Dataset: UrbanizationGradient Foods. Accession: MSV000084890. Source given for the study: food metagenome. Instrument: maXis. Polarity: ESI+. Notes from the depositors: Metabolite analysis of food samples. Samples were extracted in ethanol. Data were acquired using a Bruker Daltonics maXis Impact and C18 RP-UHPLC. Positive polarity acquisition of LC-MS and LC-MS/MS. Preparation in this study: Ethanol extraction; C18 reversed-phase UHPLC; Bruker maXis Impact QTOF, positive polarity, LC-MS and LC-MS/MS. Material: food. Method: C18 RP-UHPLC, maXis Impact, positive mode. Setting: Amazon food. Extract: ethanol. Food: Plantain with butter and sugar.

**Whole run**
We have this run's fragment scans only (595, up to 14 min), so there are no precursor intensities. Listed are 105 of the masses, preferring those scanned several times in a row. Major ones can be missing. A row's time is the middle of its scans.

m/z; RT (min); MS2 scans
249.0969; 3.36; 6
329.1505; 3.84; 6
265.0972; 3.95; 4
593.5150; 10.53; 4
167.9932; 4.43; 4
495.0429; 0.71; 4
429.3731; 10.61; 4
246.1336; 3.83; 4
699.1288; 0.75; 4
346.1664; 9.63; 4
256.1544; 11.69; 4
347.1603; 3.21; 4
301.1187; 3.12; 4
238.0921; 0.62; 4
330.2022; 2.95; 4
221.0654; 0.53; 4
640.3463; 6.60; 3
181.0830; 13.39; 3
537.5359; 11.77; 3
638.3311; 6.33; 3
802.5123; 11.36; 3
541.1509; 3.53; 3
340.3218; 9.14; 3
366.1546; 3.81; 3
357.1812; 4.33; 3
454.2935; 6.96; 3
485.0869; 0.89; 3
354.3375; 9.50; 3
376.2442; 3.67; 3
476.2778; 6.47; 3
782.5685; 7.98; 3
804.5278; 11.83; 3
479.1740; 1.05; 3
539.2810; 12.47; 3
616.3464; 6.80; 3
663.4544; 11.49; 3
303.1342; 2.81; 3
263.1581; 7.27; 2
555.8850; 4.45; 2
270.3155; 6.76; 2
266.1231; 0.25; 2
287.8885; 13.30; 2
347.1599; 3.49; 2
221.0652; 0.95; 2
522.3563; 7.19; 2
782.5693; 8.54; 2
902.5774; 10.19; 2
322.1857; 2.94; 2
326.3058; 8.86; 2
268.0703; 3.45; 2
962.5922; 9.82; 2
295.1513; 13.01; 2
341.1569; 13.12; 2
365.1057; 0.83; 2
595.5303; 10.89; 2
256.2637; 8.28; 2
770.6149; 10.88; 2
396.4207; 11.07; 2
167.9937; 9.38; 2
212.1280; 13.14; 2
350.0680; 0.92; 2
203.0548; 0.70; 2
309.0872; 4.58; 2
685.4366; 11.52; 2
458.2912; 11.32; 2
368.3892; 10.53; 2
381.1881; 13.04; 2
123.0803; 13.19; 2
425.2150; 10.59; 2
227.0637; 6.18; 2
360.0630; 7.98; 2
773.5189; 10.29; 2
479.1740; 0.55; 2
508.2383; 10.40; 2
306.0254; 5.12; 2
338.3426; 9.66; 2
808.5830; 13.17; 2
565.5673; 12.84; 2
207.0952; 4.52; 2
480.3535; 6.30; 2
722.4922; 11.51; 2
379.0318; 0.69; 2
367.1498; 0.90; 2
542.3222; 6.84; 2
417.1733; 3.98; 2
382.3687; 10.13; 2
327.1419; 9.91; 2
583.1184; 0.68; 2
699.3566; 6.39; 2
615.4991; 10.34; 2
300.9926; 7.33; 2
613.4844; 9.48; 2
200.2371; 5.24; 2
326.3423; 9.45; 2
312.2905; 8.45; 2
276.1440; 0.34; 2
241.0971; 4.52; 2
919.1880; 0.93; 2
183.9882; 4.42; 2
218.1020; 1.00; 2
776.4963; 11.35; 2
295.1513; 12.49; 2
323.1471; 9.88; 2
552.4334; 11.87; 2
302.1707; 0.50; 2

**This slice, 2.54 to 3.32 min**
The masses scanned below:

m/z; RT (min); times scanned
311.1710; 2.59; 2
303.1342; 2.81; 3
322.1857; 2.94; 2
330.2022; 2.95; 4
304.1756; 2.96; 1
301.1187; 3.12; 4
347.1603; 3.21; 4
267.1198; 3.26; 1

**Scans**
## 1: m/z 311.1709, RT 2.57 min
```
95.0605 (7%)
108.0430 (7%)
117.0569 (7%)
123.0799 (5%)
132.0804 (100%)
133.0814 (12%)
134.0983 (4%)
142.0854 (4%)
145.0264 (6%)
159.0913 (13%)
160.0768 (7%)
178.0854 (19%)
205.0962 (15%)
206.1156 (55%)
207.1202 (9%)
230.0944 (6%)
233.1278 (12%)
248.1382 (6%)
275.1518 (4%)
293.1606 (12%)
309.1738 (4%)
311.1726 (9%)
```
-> Precursor loses H2O to 293.1606. Formula candidates: C14H23N4O4+, score 0.63. If right, neutral C14H22N4O4, [M+H]+. Assuming C14H23N4O4+: assigned product ions: 293.1606 C14H21N4O3+, 275.1518 C14H19N4O2+, 248.1382 C13H18N3O2+, 233.1278 C13H17N2O2+, 205.0962 C11H13N2O2+, 178.0854 C10H12NO2+, 159.0913 C10H11N2+, 142.0854 C7H12NO2+, 132.0804 C9H10N+, 123.0799 C8H11O+, 95.0605 C5H7N2+.

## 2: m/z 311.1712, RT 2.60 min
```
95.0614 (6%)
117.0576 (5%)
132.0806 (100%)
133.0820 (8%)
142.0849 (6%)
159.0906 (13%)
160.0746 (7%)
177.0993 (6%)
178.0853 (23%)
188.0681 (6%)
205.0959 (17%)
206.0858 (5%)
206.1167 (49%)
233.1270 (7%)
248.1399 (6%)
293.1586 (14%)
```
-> Small ions: 132.0806 C9H10N+. Formula candidates: C14H23N4O4+, score 0.23.

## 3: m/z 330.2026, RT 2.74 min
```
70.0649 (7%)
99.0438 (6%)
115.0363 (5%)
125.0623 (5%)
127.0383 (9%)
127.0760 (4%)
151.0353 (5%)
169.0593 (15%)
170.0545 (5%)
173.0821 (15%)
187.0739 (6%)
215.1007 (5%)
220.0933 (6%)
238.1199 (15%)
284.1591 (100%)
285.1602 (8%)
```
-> Precursor loses C2H6O to 284.1591. Small ions: 70.0649 C4H8N+. Formula candidates: C15H28N3O5+, score 0.30.

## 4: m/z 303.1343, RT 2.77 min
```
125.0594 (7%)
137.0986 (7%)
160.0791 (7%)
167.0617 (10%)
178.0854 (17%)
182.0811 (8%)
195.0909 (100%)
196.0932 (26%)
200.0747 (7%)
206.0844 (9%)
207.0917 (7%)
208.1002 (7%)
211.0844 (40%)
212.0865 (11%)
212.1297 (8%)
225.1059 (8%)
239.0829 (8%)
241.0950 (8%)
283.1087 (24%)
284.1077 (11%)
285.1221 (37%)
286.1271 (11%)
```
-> Tentative composition C16H19N2O4+. Estimated probability 0.57.
Peak formulas, by exact mass:
125.0594 C7H9O2+ (C9H10N2O2 lost)
178.0854 C10H12NO2+ (C6H7NO2 lost)
182.0811 C9H12NO3+ (C7H7NO lost)
195.0909 C13H11N2+ (C3H8O4 lost)
207.0917 C14H11N2+
211.0844 C10H13NO4+•
239.0829 C14H11N2O2+
285.1221 C16H17N2O3+ (H2O lost)

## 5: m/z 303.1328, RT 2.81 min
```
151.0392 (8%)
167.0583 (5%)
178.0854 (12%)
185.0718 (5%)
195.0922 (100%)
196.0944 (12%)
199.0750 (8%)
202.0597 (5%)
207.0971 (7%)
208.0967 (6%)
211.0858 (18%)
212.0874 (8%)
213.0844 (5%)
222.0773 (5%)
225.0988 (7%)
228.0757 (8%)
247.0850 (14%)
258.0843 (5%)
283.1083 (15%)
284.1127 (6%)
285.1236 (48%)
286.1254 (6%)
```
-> Formula candidates: C16H19N2O4+, score 0.62. If right, neutral C16H18N2O4, [M+H]+. Assuming C16H19N2O4+: peaks explained: 285.1236 C16H17N2O3+, 222.0773 C11H12NO4+, 211.0858 C13H11N2O+, 208.0967 C11H14NO3+, 199.0750 C13H11O2+, 195.0922 C13H11N2+, 185.0718 C11H9N2O+, 178.0854 C10H12NO2+, 151.0392 C8H7O3+.

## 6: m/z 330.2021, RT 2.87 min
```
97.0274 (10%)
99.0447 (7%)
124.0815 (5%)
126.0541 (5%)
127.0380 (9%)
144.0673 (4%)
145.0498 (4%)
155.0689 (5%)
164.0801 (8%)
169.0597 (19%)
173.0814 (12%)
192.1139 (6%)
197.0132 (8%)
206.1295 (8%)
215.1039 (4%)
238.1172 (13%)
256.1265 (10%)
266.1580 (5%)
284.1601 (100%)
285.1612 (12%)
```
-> Precursor loses C2H6O to 284.1601. Small ions: 99.0447 C5H7O2+. Formula candidates: C15H28N3O5+, score 0.14.

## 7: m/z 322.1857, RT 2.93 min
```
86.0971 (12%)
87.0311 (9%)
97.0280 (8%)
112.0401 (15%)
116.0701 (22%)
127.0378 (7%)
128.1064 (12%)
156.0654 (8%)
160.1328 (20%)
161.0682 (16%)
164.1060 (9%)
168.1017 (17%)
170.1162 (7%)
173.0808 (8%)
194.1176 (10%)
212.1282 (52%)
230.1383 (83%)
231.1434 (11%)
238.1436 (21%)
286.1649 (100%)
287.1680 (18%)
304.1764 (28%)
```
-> Likely formula C14H27NO7 ([M+H]+, ion C14H28NO7+). Estimated probability 0.97. Likely class: Carboxylic acids and derivatives.
Possible structures for C14H27NO7 [M+H]+ (probability):
CCOC(=O)C(CC(C)C)NCC(=O)C(O)C(O)C(O)CO (in silico), p=0.10
something else, p=0.90
Peak formulas, by exact mass:
86.0971 C5H12N+
97.0280 C5H5O2+
112.0401 C5H6NO2+
116.0701 C5H10NO2+
128.1064 C7H14NO+ (C7H14O6 lost)
156.0654 C7H10NO3+
160.1328 C8H18NO2+ (C6H10O5 lost)
168.1017 C9H14NO2+
173.0808 C8H13O4+ (C6H15NO3 lost)
194.1176 C11H16NO2+
212.1282 C11H18NO3+
230.1383 C11H20NO4+ (C3H8O3 lost)
238.1436 C13H20NO3+
286.1649 C14H24NO5+ (2 H2O lost)
304.1764 C14H26NO6+ (H2O lost)

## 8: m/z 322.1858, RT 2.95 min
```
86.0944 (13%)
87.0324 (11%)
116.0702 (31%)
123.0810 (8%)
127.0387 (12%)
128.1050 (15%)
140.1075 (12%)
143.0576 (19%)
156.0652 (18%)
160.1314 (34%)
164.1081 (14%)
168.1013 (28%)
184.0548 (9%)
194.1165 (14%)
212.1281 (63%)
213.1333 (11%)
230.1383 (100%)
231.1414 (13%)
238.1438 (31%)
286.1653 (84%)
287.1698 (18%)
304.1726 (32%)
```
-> Likely formula C14H27NO7 ([M+H]+, ion C14H28NO7+). Estimated probability 0.96. Likely class: Carboxylic acids and derivatives.
Possible structures for C14H27NO7 [M+H]+ (probability):
CCOC(=O)C(CC(C)C)NCC(=O)C(O)C(O)C(O)CO (in silico), p=0.10
something else, p=0.90
Peak formulas, by exact mass:
116.0702 C5H10NO2+
123.0810 C8H11O+
127.0387 C6H7O3+
140.1075 C8H14NO+ (C6H14O6 lost)
156.0652 C7H10NO3+
168.1013 C9H14NO2+
194.1165 C11H16NO2+
212.1281 C11H18NO3+
230.1383 C11H20NO4+ (C3H8O3 lost)
238.1438 C13H20NO3+
286.1653 C14H24NO5+ (2 H2O lost)

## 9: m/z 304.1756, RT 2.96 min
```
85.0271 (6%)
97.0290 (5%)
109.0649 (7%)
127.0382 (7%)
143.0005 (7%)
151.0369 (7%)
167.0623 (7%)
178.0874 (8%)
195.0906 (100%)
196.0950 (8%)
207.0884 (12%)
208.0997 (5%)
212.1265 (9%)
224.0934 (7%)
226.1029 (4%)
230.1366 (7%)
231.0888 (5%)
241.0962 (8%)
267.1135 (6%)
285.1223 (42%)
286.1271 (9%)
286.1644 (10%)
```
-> The ion is C14H26NO6+. Another ion of the same compound would help confirm this. Much of the strong signal is not assigned to this ion.

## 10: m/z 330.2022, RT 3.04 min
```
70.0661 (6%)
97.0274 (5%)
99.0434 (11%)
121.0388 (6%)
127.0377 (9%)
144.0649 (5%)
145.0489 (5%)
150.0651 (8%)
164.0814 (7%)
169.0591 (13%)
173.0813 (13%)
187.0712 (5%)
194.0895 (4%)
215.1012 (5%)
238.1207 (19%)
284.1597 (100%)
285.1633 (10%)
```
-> Precursor loses C2H6O to 284.1597. Formula candidates: C15H28N3O5+, score 0.54. If right, neutral C15H27N3O5, [M+H]+. Assuming C15H28N3O5+: fragment formulas: 284.1597 C13H22N3O4+, 187.0712 C7H11N2O4+, 173.0813 C8H13O4+, 164.0814 C8H10N3O+, 145.0489 C6H9O4+, 144.0649 C6H10NO3+, 121.0388 C6H5N2O+, 99.0434 C5H7O2+, 70.0661 C4H8N+.

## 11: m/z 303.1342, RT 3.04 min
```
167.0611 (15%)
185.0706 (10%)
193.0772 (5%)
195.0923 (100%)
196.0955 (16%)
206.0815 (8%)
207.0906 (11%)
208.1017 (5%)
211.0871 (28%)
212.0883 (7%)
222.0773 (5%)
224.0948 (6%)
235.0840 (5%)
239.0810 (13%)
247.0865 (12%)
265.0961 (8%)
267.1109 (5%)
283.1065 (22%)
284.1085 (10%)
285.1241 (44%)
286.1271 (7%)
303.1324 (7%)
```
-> Tentative composition C16H19N2O4+. Estimated probability 0.59.
Possible structures for C16H18N2O4 [M+H]+ (probability):
Aspergillspin B, OCC(O)C(O)CC(O)c1nccc2c1[nH]c1ccccc12, p=0.40
something else, p=0.60
Peak formulas, by exact mass:
167.0611 C11H7N2+ (C5H12O4 lost)
185.0706 C11H9N2O+ (C5H10O3 lost)
195.0923 C13H11N2+ (C3H8O4 lost)
206.0815 C11H12NO3+ (C5H7NO lost)
207.0906 C14H11N2+
211.0871 C13H11N2O+ (C3H8O3 lost)
222.0773 C11H12NO4+ (C5H7N lost)
239.0810 C14H11N2O2+
285.1241 C16H17N2O3+ (H2O lost)
303.1324 precursor

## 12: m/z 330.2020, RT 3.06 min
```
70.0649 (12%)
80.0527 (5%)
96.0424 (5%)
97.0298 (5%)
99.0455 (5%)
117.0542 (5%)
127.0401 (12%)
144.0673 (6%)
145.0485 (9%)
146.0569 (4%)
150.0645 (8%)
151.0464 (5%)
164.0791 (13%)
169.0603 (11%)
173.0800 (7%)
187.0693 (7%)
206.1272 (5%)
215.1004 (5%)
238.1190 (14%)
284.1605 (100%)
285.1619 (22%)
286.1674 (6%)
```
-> Precursor loses C2H6O to 284.1605. Small ions: 169.0603 C7H9N2O3+, 70.0649 C4H8N+. Formula candidates: C15H28N3O5+, score 0.20.

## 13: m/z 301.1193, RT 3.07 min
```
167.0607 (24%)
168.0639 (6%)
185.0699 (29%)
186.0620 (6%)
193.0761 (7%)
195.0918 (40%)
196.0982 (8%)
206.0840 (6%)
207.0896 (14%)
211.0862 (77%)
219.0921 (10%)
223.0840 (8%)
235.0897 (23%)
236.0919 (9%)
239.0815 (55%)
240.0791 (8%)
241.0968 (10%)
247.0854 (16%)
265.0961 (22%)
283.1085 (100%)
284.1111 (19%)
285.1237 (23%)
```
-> [M+H]+ of C16H16N2O4; best candidate, uncertain: 3,4,5-trihydroxy-1-(9H-pyrido[3,4-b]indol-1-yl)pentan-1-one, O=C(CC(O)C(O)CO)c1nccc2c1[nH]c1ccccc12. Estimated probability 0.51. Likely class: Harmala alkaloids.
Possible structures for C16H16N2O4 [M+H]+ (probability):
3,4,5-trihydroxy-1-(9H-pyrido[3,4-b]indol-1-yl)pentan-1-one, O=C(CC(O)C(O)CO)c1nccc2c1[nH]c1ccccc12, p=0.51
something else, p=0.49
Peak formulas, by exact mass:
167.0607 C11H7N2+ (C5H10O4 lost)
185.0699 C11H9N2O+ (C5H8O3 lost)
193.0761 C13H9N2+ (C3H8O4 lost)
195.0918 C13H11N2+ (C3H6O4 lost)
207.0896 C11H13NO3+•
211.0862 C13H11N2O+ (C3H6O3 lost)
219.0921 C15H11N2+
239.0815 C14H11N2O2+ (C2H6O2 lost)
241.0968 C14H13N2O2+ (C2H4O2 lost)
247.0854 C16H11N2O+ (3 H2O lost)
265.0961 C16H13N2O2+ (2 H2O lost)
283.1085 C16H15N2O3+ (H2O lost)

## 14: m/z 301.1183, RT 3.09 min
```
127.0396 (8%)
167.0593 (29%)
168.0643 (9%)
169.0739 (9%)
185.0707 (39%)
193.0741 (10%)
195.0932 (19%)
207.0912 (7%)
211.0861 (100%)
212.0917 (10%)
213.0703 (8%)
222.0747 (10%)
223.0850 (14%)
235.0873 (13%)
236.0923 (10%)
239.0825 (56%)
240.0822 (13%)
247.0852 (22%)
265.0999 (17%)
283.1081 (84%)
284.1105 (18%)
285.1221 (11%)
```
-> The ion is C16H17N2O4+. Estimated probability 1.00. Likely class: Harmala alkaloids.
Peak formulas, by exact mass:
127.0396 C6H7O3+ (C10H10N2O lost)
185.0707 C11H9N2O+ (C5H8O3 lost)
207.0912 C14H11N2+ (C2H6O4 lost)
211.0861 C13H11N2O+ (C3H6O3 lost)
223.0850 C11H13NO4+•
235.0873 C15H11N2O+
236.0923 C12H14NO4+ (C4H3N lost)
239.0825 C14H11N2O2+ (C2H6O2 lost)
247.0852 C13H13NO4+•
283.1081 C16H15N2O3+ (H2O lost)

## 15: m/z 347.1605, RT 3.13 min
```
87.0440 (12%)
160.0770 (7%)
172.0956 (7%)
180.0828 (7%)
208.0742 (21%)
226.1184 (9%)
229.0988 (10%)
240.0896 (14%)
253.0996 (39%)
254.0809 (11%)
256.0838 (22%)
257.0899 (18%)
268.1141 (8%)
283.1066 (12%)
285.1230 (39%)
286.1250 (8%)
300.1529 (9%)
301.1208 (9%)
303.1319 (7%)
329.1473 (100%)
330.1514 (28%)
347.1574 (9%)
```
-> Small ions: 87.0440 C4H7O2+.

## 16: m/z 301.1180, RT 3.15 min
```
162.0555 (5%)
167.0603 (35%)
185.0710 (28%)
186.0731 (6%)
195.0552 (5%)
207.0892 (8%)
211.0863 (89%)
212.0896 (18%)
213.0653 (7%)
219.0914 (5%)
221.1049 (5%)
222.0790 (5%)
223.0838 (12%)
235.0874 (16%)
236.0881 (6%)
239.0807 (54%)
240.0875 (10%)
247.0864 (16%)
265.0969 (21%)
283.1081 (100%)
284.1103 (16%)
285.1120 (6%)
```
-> The ion is C16H17N2O4+. Estimated probability 1.00. Likely class: Harmala alkaloids.
Peak formulas, by exact mass:
162.0555 C9H8NO2+ (C7H9NO2 lost)
167.0603 C11H7N2+ (C5H10O4 lost)
185.0710 C11H9N2O+ (C5H8O3 lost)
195.0552 C12H7N2O+ (C4H10O3 lost)
211.0863 C13H11N2O+ (C3H6O3 lost)
213.0653 C12H9N2O2+ (C4H8O2 lost)
219.0914 C15H11N2+
223.0838 C11H13NO4+•
235.0874 C15H11N2O+
239.0807 C14H11N2O2+ (C2H6O2 lost)
247.0864 C16H11N2O+ (3 H2O lost)
265.0969 C16H13N2O2+ (2 H2O lost)
283.1081 C16H15N2O3+ (H2O lost)

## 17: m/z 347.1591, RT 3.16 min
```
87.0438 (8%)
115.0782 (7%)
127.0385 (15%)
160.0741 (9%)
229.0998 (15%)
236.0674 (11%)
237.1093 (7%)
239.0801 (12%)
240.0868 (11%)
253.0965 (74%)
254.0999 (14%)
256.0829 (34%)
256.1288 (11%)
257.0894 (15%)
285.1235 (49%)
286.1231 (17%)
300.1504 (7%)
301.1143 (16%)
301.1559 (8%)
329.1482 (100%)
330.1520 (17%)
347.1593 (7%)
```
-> Likely formula C18H22N2O5 ([M+H]+, ion C18H23N2O5+). Estimated probability 0.72.
Peak formulas, by exact mass:
87.0438 C4H7O2+
127.0385 C6H7O3+
236.0674 C12H12O5+•
239.0801 C11H13NO5+•
240.0868 C11H14NO5+ (C7H9N lost)
253.0965 C15H13N2O2+
256.0829 C14H12N2O3+•
285.1235 C16H17N2O3+ (C2H6O2 lost)
301.1559 C17H21N2O3+ (CH2O2 lost)
329.1482 C18H21N2O4+ (H2O lost)
347.1593 precursor

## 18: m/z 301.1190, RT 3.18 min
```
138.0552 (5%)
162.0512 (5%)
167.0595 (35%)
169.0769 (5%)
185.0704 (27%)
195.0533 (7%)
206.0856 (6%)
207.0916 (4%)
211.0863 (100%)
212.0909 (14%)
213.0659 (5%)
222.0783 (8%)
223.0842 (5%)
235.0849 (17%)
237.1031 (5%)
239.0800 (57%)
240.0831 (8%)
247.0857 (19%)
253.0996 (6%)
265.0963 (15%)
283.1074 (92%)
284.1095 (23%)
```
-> [M+H]+ of C16H16N2O4; best candidate, uncertain: 3,4,5-trihydroxy-1-(9H-pyrido[3,4-b]indol-1-yl)pentan-1-one, O=C(CC(O)C(O)CO)c1nccc2c1[nH]c1ccccc12. Estimated probability 0.52. Likely class: Harmala alkaloids.
Possible structures for C16H16N2O4 [M+H]+ (probability):
3,4,5-trihydroxy-1-(9H-pyrido[3,4-b]indol-1-yl)pentan-1-one, O=C(CC(O)C(O)CO)c1nccc2c1[nH]c1ccccc12, p=0.52
something else, p=0.48
Peak formulas, by exact mass:
138.0552 C7H8NO2+ (C9H9NO2 lost)
167.0595 C11H7N2+ (C5H10O4 lost)
169.0769 C11H9N2+ (C5H8O4 lost)
185.0704 C11H9N2O+ (C5H8O3 lost)
207.0916 C14H11N2+ (C2H6O4 lost)
211.0863 C13H11N2O+ (C3H6O3 lost)
213.0659 C12H9N2O2+ (C4H8O2 lost)
235.0849 C12H13NO4+•
237.1031 C15H13N2O+ (CH2O2 + H2O lost)
247.0857 C16H11N2O+ (3 H2O lost)
265.0963 C16H13N2O2+ (2 H2O lost)
283.1074 C16H15N2O3+ (H2O lost)

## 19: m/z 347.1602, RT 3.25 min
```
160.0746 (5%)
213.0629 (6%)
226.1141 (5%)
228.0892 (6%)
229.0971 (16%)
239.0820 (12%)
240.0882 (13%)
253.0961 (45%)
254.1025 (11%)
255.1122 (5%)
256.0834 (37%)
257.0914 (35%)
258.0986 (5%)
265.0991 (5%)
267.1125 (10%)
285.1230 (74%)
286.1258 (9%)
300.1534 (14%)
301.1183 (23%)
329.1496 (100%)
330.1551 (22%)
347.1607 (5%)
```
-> Likely formula C18H22N2O5 ([M+H]+, ion C18H23N2O5+). Estimated probability 0.74.
Peak formulas, by exact mass:
229.0971 C13H13N2O2+ (C5H10O3 lost)
240.0882 C14H12N2O2+•
253.0961 C15H13N2O2+
254.1025 C12H16NO5+ (C6H7N lost)
255.1122 C15H15N2O2+ (C3H8O3 lost)
256.0834 C14H12N2O3+•
257.0914 C14H13N2O3+ (C4H10O2 lost)
267.1125 C16H15N2O2+
285.1230 C16H17N2O3+ (C2H6O2 lost)
301.1183 C16H17N2O4+ (C2H6O lost)
329.1496 C18H21N2O4+ (H2O lost)
347.1607 precursor

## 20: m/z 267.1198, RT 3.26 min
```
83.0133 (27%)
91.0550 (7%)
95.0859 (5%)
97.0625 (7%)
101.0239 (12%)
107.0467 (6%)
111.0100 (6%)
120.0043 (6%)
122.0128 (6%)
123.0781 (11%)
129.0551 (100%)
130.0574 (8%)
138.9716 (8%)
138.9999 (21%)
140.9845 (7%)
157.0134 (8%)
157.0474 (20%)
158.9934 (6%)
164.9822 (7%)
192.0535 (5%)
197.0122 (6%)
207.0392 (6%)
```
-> Small ions: 129.0551 C6H9O3+, 101.0239 C4H5O3+, 95.0859 C7H11+, 91.0550 C7H7+, 83.0133 C4H3O2+.

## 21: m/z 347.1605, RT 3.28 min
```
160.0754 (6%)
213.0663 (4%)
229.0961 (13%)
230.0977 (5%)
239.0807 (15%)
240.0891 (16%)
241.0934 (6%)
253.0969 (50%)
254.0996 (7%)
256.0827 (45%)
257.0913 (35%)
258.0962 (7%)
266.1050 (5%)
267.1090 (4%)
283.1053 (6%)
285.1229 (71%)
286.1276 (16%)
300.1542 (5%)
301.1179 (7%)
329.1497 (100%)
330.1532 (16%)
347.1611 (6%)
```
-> Likely formula C18H22N2O5 ([M+H]+, ion C18H23N2O5+). Estimated probability 0.74.
Peak formulas, by exact mass:
160.0754 C10H10NO+ (C8H13NO4 lost)
213.0663 C12H9N2O2+ (C6H14O3 lost)
229.0961 C13H13N2O2+ (C5H10O3 lost)
240.0891 C14H12N2O2+•
253.0969 C15H13N2O2+
257.0913 C14H13N2O3+ (C4H10O2 lost)
285.1229 C16H17N2O3+ (C2H6O2 lost)
301.1179 C16H17N2O4+ (C2H6O lost)
329.1497 C18H21N2O4+ (H2O lost)
347.1611 precursor

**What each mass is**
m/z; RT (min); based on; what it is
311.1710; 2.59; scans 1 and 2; unknown
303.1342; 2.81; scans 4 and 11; tentatively C16H19N2O4+
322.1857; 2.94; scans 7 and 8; probably C14H27NO7 [M+H]+
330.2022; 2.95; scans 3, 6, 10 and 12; unknown
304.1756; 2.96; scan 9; probably C14H26NO6+ (the spectrum may be mixed)
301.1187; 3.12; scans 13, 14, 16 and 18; tentatively 3,4,5-trihydroxy-1-(9H-pyrido[3,4-b]indol-1-yl)pentan-1-one, C16H16N2O4 [M+H]+
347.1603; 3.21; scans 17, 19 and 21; probably C18H22N2O5 [M+H]+
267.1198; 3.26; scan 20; unknown